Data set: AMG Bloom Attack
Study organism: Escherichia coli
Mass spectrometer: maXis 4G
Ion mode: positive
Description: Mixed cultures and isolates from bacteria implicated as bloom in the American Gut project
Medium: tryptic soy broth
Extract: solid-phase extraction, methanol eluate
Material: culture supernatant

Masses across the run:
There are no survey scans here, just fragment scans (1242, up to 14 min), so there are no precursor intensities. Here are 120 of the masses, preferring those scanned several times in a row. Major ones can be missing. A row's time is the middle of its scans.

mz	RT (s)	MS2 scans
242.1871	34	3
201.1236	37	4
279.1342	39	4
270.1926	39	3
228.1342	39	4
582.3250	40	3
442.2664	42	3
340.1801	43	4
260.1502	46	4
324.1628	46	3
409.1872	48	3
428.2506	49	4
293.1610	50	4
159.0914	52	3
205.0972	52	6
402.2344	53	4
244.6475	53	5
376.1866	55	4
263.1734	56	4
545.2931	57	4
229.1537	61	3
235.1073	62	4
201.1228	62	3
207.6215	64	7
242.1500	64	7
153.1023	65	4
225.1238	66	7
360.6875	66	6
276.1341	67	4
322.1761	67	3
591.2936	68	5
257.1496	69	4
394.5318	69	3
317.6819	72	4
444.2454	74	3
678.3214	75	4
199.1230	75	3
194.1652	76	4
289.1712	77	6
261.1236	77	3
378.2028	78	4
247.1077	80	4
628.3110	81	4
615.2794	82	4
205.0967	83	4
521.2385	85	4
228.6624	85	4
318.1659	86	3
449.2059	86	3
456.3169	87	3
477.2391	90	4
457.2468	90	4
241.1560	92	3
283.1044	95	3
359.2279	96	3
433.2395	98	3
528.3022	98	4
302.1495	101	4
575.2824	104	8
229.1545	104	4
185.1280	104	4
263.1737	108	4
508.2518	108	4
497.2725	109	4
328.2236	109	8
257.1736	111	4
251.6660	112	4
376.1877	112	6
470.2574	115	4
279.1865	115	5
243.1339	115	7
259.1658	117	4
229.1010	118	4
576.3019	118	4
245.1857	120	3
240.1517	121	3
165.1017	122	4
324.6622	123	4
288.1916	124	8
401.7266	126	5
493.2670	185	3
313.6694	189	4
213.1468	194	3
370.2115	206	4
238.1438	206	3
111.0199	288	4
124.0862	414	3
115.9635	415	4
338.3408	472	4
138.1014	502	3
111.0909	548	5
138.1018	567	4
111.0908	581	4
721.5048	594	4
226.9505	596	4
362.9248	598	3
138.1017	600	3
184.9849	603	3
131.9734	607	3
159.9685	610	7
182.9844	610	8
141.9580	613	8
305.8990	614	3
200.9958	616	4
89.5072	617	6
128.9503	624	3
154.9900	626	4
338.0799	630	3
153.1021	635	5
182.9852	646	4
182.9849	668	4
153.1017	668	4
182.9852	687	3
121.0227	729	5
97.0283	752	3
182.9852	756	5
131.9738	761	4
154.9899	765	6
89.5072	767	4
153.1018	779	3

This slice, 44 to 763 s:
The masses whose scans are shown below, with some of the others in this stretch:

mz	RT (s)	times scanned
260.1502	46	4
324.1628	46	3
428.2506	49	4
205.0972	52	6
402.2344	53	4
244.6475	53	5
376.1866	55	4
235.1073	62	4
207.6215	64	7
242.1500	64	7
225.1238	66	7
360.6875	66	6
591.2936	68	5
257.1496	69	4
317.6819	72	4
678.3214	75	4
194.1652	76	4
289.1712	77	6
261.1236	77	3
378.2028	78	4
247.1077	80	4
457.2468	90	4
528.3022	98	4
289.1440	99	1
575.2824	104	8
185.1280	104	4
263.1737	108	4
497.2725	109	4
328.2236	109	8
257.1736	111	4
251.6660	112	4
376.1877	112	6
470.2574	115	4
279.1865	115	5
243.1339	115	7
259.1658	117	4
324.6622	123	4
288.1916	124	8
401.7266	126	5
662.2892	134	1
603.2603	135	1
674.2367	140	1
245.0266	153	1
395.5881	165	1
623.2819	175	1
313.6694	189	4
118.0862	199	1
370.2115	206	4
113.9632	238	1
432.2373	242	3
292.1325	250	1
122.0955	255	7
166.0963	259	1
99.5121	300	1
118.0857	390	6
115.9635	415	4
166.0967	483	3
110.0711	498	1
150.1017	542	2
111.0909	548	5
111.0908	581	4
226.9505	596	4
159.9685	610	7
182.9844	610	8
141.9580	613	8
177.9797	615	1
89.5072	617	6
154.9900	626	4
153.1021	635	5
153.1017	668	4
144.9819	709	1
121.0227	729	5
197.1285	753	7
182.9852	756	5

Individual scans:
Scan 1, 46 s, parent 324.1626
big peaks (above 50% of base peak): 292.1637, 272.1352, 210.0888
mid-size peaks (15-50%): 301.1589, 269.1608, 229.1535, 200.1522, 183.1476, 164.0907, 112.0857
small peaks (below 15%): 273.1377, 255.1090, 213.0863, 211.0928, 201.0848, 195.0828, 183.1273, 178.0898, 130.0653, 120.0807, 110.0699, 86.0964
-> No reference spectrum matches. No confident formula. Small ions: 130.0653 C9H8N+, 120.0807 C8H10N+, 86.0964 C5H12N+.

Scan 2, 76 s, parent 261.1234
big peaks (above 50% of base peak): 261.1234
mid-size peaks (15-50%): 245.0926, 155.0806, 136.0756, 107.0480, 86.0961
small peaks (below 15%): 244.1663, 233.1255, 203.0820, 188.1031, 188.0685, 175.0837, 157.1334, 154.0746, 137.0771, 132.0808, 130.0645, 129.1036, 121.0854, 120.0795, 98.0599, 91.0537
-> [M+H]+ of C14H16N2O3; probably cyclo(tyrosyl-prolyl), O=C1NC(Cc2ccc(O)cc2)C(=O)N2CCCC12 or a near isomer. Class: Carboxylic acids and derivatives.
Peaks: m/z 86.0961 C5H12N+; m/z 91.0537 C7H7+; m/z 98.0599 C5H8NO+; m/z 107.0480 C7H7O+; m/z 120.0795 C8H10N+; m/z 129.1036 C6H13N2O+; m/z 130.0645 C9H8N+; m/z 132.0808 C9H10N+; m/z 136.0756 C8H10NO+; m/z 155.0806 C7H11N2O2+; m/z 188.0685 C11H10NO2+; m/z 203.0820 C11H11N2O2+; m/z 233.1255 C13H17N2O2+; m/z 245.0926 C13H13N2O3+; m/z 261.1234 C14H17N2O3+ (precursor)

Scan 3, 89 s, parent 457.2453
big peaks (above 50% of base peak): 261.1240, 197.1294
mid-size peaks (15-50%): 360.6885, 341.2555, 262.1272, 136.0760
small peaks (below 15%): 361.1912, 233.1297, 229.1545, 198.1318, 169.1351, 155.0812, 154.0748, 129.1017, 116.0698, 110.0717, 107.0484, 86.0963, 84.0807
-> Tentatively Mabetailiamide, CC(C)C1NC(=O)C2CCCN2C(=O)C(Cc2ccc(O)cc2)NC(=O)C2CCCN2C1=O or a related isomer (C24H32N4O5, [M+H]+). Class: Carboxylic acids and derivatives.
Peaks: m/z 84.0807 C5H10N+; m/z 107.0484 C7H7O+; m/z 116.0698 C5H10NO2+; m/z 129.1017 C6H13N2O+; m/z 136.0760 C8H10NO+; m/z 155.0812 C7H11N2O2+; m/z 197.1294 C10H17N2O2+; m/z 229.1545 C11H21N2O3+; m/z 341.2555 C22H33N2O+; m/z 361.1912 C23H25N2O2+

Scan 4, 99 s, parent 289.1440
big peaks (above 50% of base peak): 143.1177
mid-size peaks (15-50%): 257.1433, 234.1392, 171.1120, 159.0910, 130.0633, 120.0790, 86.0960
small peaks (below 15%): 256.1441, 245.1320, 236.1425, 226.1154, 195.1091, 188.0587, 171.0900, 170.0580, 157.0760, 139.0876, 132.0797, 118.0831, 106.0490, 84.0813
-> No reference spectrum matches. No confident formula. Small ions: 139.0876 C7H11N2O+, 86.0960 C5H12N+, 84.0813 C5H10N+. Commonly read as 86.0960 (leucine or isoleucine immonium), though other structures fit.

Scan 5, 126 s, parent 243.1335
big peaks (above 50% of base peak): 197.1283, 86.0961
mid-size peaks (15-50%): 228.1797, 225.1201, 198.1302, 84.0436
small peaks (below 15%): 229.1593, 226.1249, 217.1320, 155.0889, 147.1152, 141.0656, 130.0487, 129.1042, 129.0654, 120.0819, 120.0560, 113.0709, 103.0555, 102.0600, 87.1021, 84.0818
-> Likely formula C11H18N2O4 ([M+H]+, ion C11H19N2O4+). Class: Carboxylic acids and derivatives.
Ranked candidates for C11H18N2O4 [M+H]+: 3-(5-butan-2-yl-3,6-dioxopiperazin-2-yl)propanoic acid, CCC(C)C1NC(=O)C(CCC(=O)O)NC1=O (0.07); PyroglutamylIsoleucine, CCC(C)C(NC(=O)C1CCC(=O)N1)C(=O)O (0.06); Pyroglutamylleucine, CC(C)CC(NC(=O)C1CCC(=O)N1)C(=O)O (0.05); not listed (0.82)
Peaks: m/z 84.0436 C4H6NO+; m/z 84.0818 C5H10N+; m/z 86.0961 C5H12N+; m/z 103.0555 C8H7+; m/z 113.0709 C5H9N2O+; m/z 120.0819 C8H10N+; m/z 129.0654 C5H9N2O2+; m/z 130.0487 C5H8NO3+; m/z 141.0656 C6H9N2O2+; m/z 197.1283 C10H17N2O2+

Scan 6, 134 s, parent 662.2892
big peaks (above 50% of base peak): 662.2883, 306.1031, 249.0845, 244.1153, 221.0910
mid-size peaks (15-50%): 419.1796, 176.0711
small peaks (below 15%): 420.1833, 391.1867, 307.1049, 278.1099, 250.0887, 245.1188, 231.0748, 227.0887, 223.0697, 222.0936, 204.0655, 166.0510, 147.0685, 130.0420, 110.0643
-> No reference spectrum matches. Formula candidates: C36H44N3O7S+, score 0.24.

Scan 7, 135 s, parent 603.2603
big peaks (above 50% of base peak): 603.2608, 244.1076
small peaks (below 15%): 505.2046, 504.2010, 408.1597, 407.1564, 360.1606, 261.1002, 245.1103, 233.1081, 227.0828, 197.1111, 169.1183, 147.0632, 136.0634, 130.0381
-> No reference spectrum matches. Formula candidates: C36H35N4O5+, score 0.15.

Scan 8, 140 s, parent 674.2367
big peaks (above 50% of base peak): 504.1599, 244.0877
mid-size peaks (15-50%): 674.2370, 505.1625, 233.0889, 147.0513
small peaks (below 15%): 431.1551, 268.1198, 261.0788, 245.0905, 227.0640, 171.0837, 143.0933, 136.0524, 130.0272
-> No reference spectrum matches. Formula candidates: C40H36NO9+, score 0.08.

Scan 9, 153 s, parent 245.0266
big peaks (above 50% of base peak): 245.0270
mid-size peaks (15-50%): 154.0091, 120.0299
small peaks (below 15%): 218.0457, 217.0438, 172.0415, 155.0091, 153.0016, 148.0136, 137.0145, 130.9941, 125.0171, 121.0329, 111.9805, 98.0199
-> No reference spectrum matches. Formula candidates: C8H10ClN4OS+, score 0.18.

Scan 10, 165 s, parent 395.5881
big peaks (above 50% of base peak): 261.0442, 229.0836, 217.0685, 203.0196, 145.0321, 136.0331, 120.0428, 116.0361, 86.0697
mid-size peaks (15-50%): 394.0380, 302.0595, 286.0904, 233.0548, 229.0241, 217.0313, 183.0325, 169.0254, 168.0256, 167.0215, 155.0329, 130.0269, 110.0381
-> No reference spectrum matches. No confident formula. Small ions: 86.0697 C3H8N3+.

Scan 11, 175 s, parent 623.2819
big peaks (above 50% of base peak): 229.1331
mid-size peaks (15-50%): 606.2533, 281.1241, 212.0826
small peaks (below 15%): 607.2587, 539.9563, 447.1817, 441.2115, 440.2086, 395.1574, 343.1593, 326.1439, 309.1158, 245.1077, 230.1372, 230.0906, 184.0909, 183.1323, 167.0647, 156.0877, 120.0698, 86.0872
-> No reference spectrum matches. Formula candidates: C36H39N4O6+, score 0.13; C34H40N4NaO6+, score 0.08. Neutral losses: NH3 to 606.2533.

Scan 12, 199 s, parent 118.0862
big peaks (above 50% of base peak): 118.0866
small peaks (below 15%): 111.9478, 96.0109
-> Best ion formula, uncertain: C5H12NO2+. This scan alone may not settle the call.

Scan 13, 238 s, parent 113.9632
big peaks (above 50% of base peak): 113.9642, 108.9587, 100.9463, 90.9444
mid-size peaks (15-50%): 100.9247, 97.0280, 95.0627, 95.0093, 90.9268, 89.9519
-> Probably not a sample metabolite as such: iron adduct ion, FeC2H4NO+. This scan alone may not settle the call.

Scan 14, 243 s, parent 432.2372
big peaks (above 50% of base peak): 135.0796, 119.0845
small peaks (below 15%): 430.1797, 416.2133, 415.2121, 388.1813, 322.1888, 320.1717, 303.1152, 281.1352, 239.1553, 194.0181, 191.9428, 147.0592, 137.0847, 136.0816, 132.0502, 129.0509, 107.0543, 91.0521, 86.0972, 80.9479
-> Ion formula C24H34NO6+; adduct and structure open. This scan alone may not settle the call.
Peaks: m/z 86.0972 C5H12N+; m/z 119.0845 C9H11+; m/z 135.0796 C9H11O+; m/z 281.1352 C15H21O5+; m/z 415.2121 C24H31O6+

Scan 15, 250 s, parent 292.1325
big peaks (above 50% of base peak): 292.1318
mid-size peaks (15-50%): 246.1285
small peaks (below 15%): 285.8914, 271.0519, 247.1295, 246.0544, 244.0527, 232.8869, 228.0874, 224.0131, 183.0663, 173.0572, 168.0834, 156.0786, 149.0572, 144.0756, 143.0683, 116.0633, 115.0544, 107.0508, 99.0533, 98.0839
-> Best ion formula, uncertain: C19H18NO2+.

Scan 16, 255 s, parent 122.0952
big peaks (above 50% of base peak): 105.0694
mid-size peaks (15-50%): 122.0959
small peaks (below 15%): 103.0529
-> Ion formula C8H12N+; adduct and structure open. This scan alone may not settle the call.
Peaks: m/z 105.0694 C8H9+; m/z 122.0959 C8H12N+ (precursor)

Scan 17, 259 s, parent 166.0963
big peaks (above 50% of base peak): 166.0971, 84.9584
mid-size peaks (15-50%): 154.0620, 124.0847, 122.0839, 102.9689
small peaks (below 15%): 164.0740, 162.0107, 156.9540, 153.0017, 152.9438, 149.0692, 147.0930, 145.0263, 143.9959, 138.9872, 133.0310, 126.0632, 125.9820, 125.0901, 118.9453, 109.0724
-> Best ion formula, uncertain: C8H12N3O+. This scan alone may not settle the call. Some main peaks are unassigned, so the spectrum may be mixed.

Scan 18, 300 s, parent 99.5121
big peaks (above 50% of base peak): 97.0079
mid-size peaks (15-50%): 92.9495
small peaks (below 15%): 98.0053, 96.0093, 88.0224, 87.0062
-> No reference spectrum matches. No confident formula.

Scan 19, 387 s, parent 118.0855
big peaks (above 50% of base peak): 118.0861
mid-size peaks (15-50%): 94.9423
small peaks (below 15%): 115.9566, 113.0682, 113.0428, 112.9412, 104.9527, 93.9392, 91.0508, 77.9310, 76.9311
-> Ion formula C5H12NO2+; adduct and structure open. This scan alone may not settle the call.

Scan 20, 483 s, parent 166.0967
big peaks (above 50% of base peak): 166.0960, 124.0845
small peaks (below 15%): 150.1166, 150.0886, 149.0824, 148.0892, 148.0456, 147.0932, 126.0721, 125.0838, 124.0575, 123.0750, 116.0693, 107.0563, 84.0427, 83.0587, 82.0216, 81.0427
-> Ion formula C8H12N3O+; adduct and structure open. This scan alone may not settle the call.

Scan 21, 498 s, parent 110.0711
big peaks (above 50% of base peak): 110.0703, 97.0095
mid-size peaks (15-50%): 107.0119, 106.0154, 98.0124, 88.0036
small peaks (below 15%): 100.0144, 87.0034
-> Likely formula C5H7N3 ([M+H]+, ion C5H8N3+). Some main peaks are unassigned, so the spectrum may be mixed.

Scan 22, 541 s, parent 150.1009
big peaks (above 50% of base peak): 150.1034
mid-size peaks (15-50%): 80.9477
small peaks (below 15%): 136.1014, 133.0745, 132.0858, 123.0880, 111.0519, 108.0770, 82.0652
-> Best ion formula, uncertain: C8H12N3+. This scan alone may not settle the call.

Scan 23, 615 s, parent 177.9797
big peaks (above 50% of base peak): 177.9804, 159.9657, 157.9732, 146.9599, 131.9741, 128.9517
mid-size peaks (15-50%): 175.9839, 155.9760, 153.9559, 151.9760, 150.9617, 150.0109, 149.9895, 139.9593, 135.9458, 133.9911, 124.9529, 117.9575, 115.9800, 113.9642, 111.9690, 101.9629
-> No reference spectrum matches. No confident formula. Neutral losses: HF to 157.9732, CH2O2 to 131.9741, C2H4O2 to 117.9575, CH2O2 + H2O to 113.9642.

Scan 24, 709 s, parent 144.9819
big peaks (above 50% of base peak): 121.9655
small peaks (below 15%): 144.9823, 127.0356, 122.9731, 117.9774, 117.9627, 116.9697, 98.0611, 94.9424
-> Best ion formula, uncertain: C5H2N2NaS+. This scan alone may not settle the call. Some main peaks are unassigned, so the spectrum may be mixed.

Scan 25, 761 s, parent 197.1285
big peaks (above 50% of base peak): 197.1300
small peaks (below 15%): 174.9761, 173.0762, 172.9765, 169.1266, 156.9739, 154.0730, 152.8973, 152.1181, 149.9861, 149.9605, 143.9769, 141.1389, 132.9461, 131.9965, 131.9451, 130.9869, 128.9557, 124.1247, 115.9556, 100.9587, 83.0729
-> Best ion formula, uncertain: C10H17N2O2+.

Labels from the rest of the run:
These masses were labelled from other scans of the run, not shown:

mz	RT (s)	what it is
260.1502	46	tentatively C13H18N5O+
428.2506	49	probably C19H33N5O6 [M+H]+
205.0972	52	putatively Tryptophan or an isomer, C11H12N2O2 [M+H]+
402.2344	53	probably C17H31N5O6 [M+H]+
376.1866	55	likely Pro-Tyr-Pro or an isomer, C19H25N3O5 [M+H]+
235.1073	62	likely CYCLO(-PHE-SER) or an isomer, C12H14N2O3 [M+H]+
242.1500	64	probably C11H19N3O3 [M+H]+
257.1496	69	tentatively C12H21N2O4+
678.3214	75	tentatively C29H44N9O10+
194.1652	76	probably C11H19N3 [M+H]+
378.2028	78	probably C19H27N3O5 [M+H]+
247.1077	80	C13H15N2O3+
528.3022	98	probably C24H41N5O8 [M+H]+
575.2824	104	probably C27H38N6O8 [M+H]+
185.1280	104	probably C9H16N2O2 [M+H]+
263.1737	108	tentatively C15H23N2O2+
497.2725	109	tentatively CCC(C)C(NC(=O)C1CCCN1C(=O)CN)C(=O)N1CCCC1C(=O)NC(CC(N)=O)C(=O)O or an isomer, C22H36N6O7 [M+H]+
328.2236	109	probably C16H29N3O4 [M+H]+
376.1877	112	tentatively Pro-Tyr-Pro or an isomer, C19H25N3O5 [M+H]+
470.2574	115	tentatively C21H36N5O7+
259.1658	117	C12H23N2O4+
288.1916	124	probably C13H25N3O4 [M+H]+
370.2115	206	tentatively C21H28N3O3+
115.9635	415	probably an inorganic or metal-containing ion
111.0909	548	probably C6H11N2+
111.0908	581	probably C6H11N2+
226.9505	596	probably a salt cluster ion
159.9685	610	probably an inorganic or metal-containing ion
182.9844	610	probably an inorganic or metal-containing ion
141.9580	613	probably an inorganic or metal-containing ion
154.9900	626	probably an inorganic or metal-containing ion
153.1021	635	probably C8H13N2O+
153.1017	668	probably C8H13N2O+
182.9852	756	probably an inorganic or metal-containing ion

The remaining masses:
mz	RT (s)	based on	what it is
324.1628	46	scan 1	not assigned
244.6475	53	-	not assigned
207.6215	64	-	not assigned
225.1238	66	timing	probably [M+H-NH3]+ of the molecule that gives 242.1500 (C11H19N3O3)
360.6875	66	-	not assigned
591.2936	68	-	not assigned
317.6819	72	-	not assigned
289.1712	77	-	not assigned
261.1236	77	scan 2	likely cyclo(tyrosyl-prolyl) or an isomer, C14H16N2O3 [M+H]+
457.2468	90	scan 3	tentatively Mabetailiamide or an isomer, C24H32N4O5 [M+H]+
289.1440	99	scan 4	not assigned
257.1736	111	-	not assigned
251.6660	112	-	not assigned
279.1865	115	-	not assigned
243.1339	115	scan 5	probably C11H18N2O4 [M+H]+
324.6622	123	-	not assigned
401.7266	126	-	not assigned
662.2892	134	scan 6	not assigned
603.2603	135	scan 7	not assigned
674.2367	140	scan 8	not assigned
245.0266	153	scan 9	not assigned
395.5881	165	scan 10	not assigned
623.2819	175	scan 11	not assigned
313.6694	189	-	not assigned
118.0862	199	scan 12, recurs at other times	tentatively C5H12NO2+ (perhaps background, or a peak's tail)
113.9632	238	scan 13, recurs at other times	probably an iron adduct ion (perhaps background, or a peak's tail)
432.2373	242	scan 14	probably C24H34NO6+
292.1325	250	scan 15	tentatively C19H18NO2+
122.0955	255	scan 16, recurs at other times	probably C8H12N+ (perhaps background, or a peak's tail)
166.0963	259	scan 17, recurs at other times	tentatively C8H12N3O+ (the spectrum may be mixed) (perhaps background, or a peak's tail)
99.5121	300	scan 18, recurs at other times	not assigned (perhaps background, or a peak's tail)
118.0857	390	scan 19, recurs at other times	probably C5H12NO2+ (perhaps background, or a peak's tail)
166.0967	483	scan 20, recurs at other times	probably C8H12N3O+ (perhaps background, or a peak's tail)
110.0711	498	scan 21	probably C5H7N3 [M+H]+ (the spectrum may be mixed)
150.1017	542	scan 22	tentatively C8H12N3+
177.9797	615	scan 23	not assigned
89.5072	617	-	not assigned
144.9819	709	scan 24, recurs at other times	tentatively C5H2N2NaS+ (the spectrum may be mixed) (perhaps background, or a peak's tail)
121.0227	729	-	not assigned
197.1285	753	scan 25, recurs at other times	tentatively C10H17N2O2+ (perhaps background, or a peak's tail)

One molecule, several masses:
- At 64 s, 2 masses probably come from one molecule, C11H19N3O3: 242.1500 [M+H]+ and 225.1238 [M+H-NH3]+.